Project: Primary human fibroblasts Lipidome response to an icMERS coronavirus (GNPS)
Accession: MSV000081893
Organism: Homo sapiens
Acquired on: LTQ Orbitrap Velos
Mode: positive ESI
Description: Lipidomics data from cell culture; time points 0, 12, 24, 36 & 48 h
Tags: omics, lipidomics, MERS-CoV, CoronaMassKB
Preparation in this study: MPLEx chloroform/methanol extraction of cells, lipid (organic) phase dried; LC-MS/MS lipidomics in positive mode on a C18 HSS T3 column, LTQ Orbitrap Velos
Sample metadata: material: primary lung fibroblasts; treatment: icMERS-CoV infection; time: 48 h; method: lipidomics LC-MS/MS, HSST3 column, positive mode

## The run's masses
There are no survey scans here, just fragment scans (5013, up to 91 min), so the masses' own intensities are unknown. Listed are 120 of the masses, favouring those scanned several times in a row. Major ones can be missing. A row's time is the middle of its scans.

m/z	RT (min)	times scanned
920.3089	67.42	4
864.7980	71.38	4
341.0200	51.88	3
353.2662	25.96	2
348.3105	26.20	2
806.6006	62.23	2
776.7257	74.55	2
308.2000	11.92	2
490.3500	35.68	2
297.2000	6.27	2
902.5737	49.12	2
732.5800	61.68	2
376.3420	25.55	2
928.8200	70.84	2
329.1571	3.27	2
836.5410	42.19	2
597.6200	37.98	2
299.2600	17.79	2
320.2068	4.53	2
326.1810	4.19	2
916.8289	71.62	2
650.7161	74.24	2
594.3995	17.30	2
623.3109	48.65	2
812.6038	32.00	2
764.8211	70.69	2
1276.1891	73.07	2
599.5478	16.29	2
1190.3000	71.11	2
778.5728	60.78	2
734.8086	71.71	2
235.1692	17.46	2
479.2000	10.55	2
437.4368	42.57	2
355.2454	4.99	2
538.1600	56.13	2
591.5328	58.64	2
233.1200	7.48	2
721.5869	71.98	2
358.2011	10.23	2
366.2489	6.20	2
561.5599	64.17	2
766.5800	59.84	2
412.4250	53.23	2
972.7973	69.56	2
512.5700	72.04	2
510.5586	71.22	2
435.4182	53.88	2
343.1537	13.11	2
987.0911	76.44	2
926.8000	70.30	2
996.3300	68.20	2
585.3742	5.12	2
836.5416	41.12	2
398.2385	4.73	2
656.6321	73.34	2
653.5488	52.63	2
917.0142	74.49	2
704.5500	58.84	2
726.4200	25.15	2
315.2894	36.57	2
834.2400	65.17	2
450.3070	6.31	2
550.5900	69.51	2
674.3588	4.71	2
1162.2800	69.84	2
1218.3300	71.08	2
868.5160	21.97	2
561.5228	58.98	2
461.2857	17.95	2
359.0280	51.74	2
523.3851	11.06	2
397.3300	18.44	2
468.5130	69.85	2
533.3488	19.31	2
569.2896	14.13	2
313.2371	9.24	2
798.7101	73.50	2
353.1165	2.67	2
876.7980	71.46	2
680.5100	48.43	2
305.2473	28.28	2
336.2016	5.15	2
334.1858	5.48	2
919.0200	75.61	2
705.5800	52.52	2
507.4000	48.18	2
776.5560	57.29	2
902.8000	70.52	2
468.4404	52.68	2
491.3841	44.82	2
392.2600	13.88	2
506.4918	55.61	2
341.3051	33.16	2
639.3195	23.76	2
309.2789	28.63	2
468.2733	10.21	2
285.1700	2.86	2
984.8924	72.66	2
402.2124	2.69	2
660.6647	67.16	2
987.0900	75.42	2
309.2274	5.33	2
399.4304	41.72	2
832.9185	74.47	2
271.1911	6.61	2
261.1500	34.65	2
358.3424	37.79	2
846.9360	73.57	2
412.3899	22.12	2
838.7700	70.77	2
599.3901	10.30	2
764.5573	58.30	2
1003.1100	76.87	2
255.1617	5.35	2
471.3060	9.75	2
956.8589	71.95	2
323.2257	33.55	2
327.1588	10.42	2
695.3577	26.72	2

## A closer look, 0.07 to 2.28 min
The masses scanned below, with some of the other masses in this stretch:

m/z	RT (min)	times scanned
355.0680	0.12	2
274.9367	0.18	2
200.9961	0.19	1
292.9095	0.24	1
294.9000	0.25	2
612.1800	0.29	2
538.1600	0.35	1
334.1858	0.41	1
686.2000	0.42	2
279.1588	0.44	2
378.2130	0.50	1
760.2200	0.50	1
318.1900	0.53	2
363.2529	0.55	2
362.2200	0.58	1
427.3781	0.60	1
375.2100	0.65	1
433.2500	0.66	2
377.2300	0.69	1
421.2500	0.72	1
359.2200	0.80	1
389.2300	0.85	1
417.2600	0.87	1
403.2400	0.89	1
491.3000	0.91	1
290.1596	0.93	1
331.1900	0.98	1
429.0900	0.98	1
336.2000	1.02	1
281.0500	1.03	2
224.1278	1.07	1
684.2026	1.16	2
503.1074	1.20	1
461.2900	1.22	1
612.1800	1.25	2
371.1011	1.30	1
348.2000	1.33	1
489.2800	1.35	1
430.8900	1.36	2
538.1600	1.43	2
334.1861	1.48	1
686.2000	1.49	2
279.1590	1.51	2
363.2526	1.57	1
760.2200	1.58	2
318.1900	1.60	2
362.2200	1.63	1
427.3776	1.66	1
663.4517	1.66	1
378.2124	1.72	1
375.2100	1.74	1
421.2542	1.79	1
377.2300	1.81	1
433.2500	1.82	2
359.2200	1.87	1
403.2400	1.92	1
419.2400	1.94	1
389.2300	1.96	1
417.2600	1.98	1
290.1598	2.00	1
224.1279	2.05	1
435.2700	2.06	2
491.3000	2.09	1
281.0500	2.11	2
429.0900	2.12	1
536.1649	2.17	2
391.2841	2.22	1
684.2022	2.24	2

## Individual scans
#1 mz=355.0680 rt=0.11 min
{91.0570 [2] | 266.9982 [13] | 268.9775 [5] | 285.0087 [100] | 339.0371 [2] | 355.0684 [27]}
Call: Likely siloxane background ion. (p = 0.95)

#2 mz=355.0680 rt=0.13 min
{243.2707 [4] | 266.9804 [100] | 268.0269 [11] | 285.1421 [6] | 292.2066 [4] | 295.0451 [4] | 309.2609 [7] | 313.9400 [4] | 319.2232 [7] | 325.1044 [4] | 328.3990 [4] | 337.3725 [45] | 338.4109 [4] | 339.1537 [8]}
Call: Likely siloxane background ion. This scan alone may not settle the call. (p = 0.93)

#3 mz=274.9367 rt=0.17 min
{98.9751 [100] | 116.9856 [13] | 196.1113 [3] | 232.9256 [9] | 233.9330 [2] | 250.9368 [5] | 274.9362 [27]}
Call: Likely inorganic or metal-containing ion. (p = 0.80)

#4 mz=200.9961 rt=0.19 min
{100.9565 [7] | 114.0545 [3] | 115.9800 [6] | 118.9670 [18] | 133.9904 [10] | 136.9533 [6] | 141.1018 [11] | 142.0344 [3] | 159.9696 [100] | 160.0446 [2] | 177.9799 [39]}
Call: Likely inorganic or metal-containing ion. (p = 0.80)

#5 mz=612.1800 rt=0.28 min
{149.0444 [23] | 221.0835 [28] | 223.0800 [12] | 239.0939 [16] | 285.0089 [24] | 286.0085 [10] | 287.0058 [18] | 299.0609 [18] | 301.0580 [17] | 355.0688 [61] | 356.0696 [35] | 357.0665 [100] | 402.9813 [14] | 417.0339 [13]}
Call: Likely siloxane background ion. This scan alone may not settle the call. (p = 0.93)

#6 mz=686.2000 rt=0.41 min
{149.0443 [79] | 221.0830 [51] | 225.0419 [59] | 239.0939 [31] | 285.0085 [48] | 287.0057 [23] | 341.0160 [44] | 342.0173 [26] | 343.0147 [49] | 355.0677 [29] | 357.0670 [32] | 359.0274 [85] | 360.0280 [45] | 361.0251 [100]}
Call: Likely siloxane background ion. (p = 0.95)

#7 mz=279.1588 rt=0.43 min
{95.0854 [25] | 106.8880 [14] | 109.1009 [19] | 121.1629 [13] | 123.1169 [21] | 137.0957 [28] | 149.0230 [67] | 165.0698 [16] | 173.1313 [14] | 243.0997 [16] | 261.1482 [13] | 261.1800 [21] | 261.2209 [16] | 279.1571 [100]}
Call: C16H23O4+; most likely C16H22O4 as [M+H]+. No structure assigned. (p = 0.86). Likely class: Benzene and substituted derivatives.
Peaks:
  279.1571 C16H23O4+ precursor
  261.1482 C16H21O3+
  173.1313 C13H17+
  165.0698 C13H9+
  149.0230 C8H5O3+
  137.0957 C9H13O+
  123.1169 C9H15+
  109.1009 C8H13+
  95.0854 C7H11+

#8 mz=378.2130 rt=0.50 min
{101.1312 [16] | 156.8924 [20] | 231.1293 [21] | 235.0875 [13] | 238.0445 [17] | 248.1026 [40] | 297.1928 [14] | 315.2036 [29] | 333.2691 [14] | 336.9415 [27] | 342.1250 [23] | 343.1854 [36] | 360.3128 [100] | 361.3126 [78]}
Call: Small ions: 101.1312 C7H17+. Formula: undetermined. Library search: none.

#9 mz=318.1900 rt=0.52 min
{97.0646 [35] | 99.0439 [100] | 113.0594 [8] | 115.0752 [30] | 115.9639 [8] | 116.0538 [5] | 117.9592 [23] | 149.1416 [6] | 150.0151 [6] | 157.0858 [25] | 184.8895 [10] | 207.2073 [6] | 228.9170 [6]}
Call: C15H28NO6+; most likely C15H24O6 as [M+NH4]+. No structure assigned. (p = 0.88).
Peaks:
  157.0858 C8H13O3+
  115.0752 C6H11O2+
  113.0594 C6H9O2+
  99.0439 C5H7O2+
  97.0646 C6H9O+

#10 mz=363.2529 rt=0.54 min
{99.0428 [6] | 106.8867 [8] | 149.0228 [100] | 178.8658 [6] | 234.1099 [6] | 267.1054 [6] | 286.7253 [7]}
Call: Tentatively Diheptyl phthalate, CCCCCCCOC(=O)c1ccccc1C(=O)OCCCCCCC or a related isomer (C22H34O4, [M+H]+). (p = 0.69). Likely class: Benzene and substituted derivatives.
Peaks:
  149.0228 C8H5O3+
  99.0428 C5H7O2+
Structure candidates for C22H34O4 [M+H]+, most likely first:
  0.35 Diheptyl phthalate, CCCCCCCOC(=O)c1ccccc1C(=O)OCCCCCCC
  0.04 Diisoheptyl phthalate, CC(C)CCCCOC(=O)c1ccccc1C(=O)OCCCCC(C)C
  0.61 none of these

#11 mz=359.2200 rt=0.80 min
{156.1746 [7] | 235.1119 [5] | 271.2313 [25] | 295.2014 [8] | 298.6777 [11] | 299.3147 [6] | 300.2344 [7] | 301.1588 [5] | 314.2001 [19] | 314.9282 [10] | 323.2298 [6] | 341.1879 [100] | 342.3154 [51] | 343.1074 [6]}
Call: Losses from the precursor: CH3NO to 314.2001. Small ions: 156.1746 C10H22N+. Formula: undetermined. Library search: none.

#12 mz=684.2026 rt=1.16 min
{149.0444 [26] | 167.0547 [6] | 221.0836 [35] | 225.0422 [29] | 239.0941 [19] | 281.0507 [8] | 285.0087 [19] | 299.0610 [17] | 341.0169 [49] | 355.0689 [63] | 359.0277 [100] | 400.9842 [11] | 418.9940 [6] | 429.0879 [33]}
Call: Likely siloxane background ion. (p = 0.95)

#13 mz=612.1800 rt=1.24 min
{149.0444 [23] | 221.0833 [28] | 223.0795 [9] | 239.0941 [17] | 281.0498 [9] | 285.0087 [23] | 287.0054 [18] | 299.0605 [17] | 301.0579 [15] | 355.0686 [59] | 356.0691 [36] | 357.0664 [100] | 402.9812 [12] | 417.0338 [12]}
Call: Likely siloxane background ion. This scan alone may not settle the call. (p = 0.93)

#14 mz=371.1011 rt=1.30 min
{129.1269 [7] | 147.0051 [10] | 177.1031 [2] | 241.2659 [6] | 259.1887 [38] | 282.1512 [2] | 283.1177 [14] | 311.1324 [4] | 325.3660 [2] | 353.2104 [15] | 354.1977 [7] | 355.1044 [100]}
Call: Likely siloxane background ion. This scan alone may not settle the call. (p = 0.93)

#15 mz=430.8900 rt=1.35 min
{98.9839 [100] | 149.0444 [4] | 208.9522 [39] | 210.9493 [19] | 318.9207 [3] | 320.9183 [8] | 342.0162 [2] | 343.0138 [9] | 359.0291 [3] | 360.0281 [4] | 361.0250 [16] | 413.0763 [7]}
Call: Likely inorganic or metal-containing ion. (p = 0.80)

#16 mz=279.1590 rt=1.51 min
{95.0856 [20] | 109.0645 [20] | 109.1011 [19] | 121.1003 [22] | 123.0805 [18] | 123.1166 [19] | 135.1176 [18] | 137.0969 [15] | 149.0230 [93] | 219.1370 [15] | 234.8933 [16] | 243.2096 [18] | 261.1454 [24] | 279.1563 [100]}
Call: C16H23O4+; most likely C16H22O4 as [M+H]+. No structure assigned. (p = 0.92). Likely class: Benzene and substituted derivatives.
Peaks:
  279.1563 C16H23O4+ precursor
  219.1370 C14H19O2+
  149.0230 C8H5O3+
  137.0969 C9H13O+
  135.1176 C10H15+
  123.1166 C9H15+
  123.0805 C8H11O+
  121.1003 C9H13+
  109.1011 C8H13+
  109.0645 C7H9O+
  95.0856 C7H11+

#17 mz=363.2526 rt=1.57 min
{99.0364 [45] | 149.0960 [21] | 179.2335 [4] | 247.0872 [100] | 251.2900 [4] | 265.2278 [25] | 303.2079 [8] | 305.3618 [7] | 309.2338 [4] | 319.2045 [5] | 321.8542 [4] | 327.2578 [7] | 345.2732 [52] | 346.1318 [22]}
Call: The ion is C22H35O4+. This scan alone may not settle the call. Some main peaks are unassigned, so the spectrum may be mixed.

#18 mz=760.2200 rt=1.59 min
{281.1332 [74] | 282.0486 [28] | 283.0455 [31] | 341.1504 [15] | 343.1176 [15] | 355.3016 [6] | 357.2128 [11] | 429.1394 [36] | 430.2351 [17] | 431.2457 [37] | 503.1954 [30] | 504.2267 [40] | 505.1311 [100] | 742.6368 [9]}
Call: Likely siloxane background ion. This scan alone may not settle the call. (p = 0.93)

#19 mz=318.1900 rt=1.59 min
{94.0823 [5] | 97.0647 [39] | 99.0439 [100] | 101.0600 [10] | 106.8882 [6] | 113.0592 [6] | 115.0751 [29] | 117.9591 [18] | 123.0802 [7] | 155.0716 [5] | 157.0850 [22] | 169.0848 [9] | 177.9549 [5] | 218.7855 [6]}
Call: Tentative composition C15H28NO6+. (p = 0.87).
Peaks:
  169.0848 C9H13O3+
  157.0850 C8H13O3+
  123.0802 C8H11O+
  115.0751 C6H11O2+
  113.0592 C6H9O2+
  101.0600 C5H9O2+
  99.0439 C5H7O2+
  97.0647 C6H9O+

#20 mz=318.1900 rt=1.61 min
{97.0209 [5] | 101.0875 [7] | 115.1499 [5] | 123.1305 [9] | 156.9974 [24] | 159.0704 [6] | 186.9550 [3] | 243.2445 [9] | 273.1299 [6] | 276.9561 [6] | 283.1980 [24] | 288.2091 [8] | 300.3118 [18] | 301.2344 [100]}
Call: Tentative composition C15H28NO6+. This scan alone may not settle the call. Some main peaks are unassigned, so the spectrum may be mixed.

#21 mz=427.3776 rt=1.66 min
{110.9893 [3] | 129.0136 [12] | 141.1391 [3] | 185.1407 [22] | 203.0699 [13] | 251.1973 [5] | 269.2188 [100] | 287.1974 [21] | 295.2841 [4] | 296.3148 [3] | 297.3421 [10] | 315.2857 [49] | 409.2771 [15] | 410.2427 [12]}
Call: Tentative composition C26H51O4+. This scan alone may not settle the call. Some main peaks are unassigned, so the spectrum may be mixed.

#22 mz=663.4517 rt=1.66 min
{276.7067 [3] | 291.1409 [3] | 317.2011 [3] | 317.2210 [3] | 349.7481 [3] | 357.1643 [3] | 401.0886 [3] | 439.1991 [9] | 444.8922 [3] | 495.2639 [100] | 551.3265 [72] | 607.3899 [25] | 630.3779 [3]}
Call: Likely Tris(2,4-di-tert-butylphenyl)phosphate, CC(C)(C)c1ccc(OP(=O)(Oc2ccc(C(C)(C)C)cc2C(C)(C)C)Oc2ccc(C(C)(C)C)cc2C(C)(C)C)c(C(C)(C)C)c1 or a close isomer (C42H63O4P, [M+H]+). (p = 0.75). Likely class: Organic phosphoric acids and derivatives.
Peaks:
  607.3899 C38H56O4P+
  551.3265 C34H48O4P+
  495.2639 C30H40O4P+
  439.1991 C26H32O4P+
Structure candidates for C42H63O4P [M+H]+, most likely first:
  0.40 Tris(2,4-di-tert-butylphenyl)phosphate, CC(C)(C)c1ccc(OP(=O)(Oc2ccc(C(C)(C)C)cc2C(C)(C)C)Oc2ccc(C(C)(C)C)cc2C(C)(C)C)c(C(C)(C)C)c1
  0.04 tris(3,5-ditert-butylphenyl) phosphate, CC(C)(C)c1cc(OP(=O)(Oc2cc(C(C)(C)C)cc(C(C)(C)C)c2)Oc2cc(C(C)(C)C)cc(C(C)(C)C)c2)cc(C(C)(C)C)c1
  0.56 none of these

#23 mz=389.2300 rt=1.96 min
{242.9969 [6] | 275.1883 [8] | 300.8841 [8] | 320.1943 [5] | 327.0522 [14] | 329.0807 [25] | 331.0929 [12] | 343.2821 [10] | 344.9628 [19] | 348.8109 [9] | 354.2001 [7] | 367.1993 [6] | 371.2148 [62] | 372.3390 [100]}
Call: Tentative composition C21H34NaO5+. This scan alone may not settle the call. Some main peaks are unassigned, so the spectrum may be mixed.

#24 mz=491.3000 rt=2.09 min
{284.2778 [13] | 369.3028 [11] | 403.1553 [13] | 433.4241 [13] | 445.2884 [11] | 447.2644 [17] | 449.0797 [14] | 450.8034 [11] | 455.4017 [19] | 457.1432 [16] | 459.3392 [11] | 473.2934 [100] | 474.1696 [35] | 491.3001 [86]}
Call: Tentative composition C28H43O7+.

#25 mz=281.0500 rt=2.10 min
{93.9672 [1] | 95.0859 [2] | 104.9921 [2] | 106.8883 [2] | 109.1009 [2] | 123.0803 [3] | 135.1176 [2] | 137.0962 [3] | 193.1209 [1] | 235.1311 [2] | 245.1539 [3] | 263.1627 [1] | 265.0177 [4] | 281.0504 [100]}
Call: Small ions: 95.0859 C7H11+. Formula: undetermined. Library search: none.

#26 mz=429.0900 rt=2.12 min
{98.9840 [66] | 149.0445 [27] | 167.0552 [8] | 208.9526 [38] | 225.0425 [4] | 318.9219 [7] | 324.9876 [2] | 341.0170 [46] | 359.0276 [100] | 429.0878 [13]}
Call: Likely siloxane background ion. (p = 0.95)

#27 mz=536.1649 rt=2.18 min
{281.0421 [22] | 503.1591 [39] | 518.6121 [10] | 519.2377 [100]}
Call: Likely siloxane background ion. This scan alone may not settle the call. (p = 0.93)

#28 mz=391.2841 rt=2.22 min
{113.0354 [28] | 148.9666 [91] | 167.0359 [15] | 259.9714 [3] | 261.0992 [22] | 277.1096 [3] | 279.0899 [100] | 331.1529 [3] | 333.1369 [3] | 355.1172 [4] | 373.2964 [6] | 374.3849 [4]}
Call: Tentative composition C22H40NaO4+. This scan alone may not settle the call. Some main peaks are unassigned, so the spectrum may be mixed.

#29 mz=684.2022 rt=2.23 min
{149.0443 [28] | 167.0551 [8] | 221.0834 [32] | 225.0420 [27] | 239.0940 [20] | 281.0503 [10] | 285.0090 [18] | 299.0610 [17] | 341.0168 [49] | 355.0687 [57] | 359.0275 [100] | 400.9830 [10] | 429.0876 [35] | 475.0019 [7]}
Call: Likely siloxane background ion. (p = 0.95)

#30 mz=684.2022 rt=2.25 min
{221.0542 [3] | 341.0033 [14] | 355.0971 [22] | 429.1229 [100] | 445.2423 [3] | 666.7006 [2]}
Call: Likely siloxane background ion. This scan alone may not settle the call. (p = 0.93)

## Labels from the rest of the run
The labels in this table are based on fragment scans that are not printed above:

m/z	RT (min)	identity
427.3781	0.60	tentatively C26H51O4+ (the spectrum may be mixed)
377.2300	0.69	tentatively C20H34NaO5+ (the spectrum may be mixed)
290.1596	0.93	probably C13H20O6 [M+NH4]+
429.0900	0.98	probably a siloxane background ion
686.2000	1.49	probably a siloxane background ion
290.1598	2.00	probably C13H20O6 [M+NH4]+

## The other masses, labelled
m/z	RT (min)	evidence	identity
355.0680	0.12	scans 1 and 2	probably a siloxane background ion
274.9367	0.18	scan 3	probably an inorganic or metal-containing ion
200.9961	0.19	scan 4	probably an inorganic or metal-containing ion
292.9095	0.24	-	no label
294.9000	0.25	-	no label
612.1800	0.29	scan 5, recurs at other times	probably a siloxane background ion (perhaps background, or a peak's tail)
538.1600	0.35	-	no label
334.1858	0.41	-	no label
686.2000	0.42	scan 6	probably a siloxane background ion
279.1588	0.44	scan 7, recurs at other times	probably C16H22O4 [M+H]+ (perhaps background, or a peak's tail)
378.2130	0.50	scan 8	no label
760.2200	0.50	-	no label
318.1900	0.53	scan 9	probably C15H24O6 [M+NH4]+
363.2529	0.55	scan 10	tentatively Diheptyl phthalate or an isomer, C22H34O4 [M+H]+, usually a lab contaminant
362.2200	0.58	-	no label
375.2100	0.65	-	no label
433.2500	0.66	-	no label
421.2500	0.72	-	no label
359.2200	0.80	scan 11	no label
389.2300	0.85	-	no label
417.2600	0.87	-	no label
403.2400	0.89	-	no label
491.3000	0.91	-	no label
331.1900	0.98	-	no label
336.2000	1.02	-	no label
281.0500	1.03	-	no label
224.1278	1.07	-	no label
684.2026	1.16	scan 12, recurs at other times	probably a siloxane background ion (perhaps background, or a peak's tail)
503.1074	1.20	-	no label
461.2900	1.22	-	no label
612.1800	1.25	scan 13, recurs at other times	probably a siloxane background ion (perhaps background, or a peak's tail)
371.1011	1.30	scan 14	probably a siloxane background ion
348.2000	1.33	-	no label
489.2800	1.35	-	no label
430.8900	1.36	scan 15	probably an inorganic or metal-containing ion
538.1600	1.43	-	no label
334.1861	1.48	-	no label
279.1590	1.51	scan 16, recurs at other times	probably C16H22O4 [M+H]+ (perhaps background, or a peak's tail)
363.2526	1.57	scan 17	probably C22H35O4+ (the spectrum may be mixed)
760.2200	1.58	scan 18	probably a siloxane background ion
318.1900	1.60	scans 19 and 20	tentatively C15H28NO6+
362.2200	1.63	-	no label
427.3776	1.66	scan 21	tentatively C26H51O4+ (the spectrum may be mixed)
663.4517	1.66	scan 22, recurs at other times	likely Tris(2,4-di-tert-butylphenyl)phosphate or an isomer, C42H63O4P [M+H]+, usually a lab contaminant (perhaps background, or a peak's tail)
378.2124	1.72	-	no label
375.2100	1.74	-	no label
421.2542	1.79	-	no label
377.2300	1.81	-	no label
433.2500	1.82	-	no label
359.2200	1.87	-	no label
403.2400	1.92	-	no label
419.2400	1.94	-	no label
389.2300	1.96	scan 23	tentatively C21H34NaO5+ (the spectrum may be mixed)
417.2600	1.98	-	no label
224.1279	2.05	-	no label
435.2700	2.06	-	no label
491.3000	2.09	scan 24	tentatively C28H43O7+
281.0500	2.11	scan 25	no label
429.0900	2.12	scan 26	probably a siloxane background ion
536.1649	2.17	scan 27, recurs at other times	probably a siloxane background ion (perhaps background, or a peak's tail)
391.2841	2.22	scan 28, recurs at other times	tentatively C22H40NaO4+ (the spectrum may be mixed) (perhaps background, or a peak's tail)
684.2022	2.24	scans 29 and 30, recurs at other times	probably a siloxane background ion (perhaps background, or a peak's tail)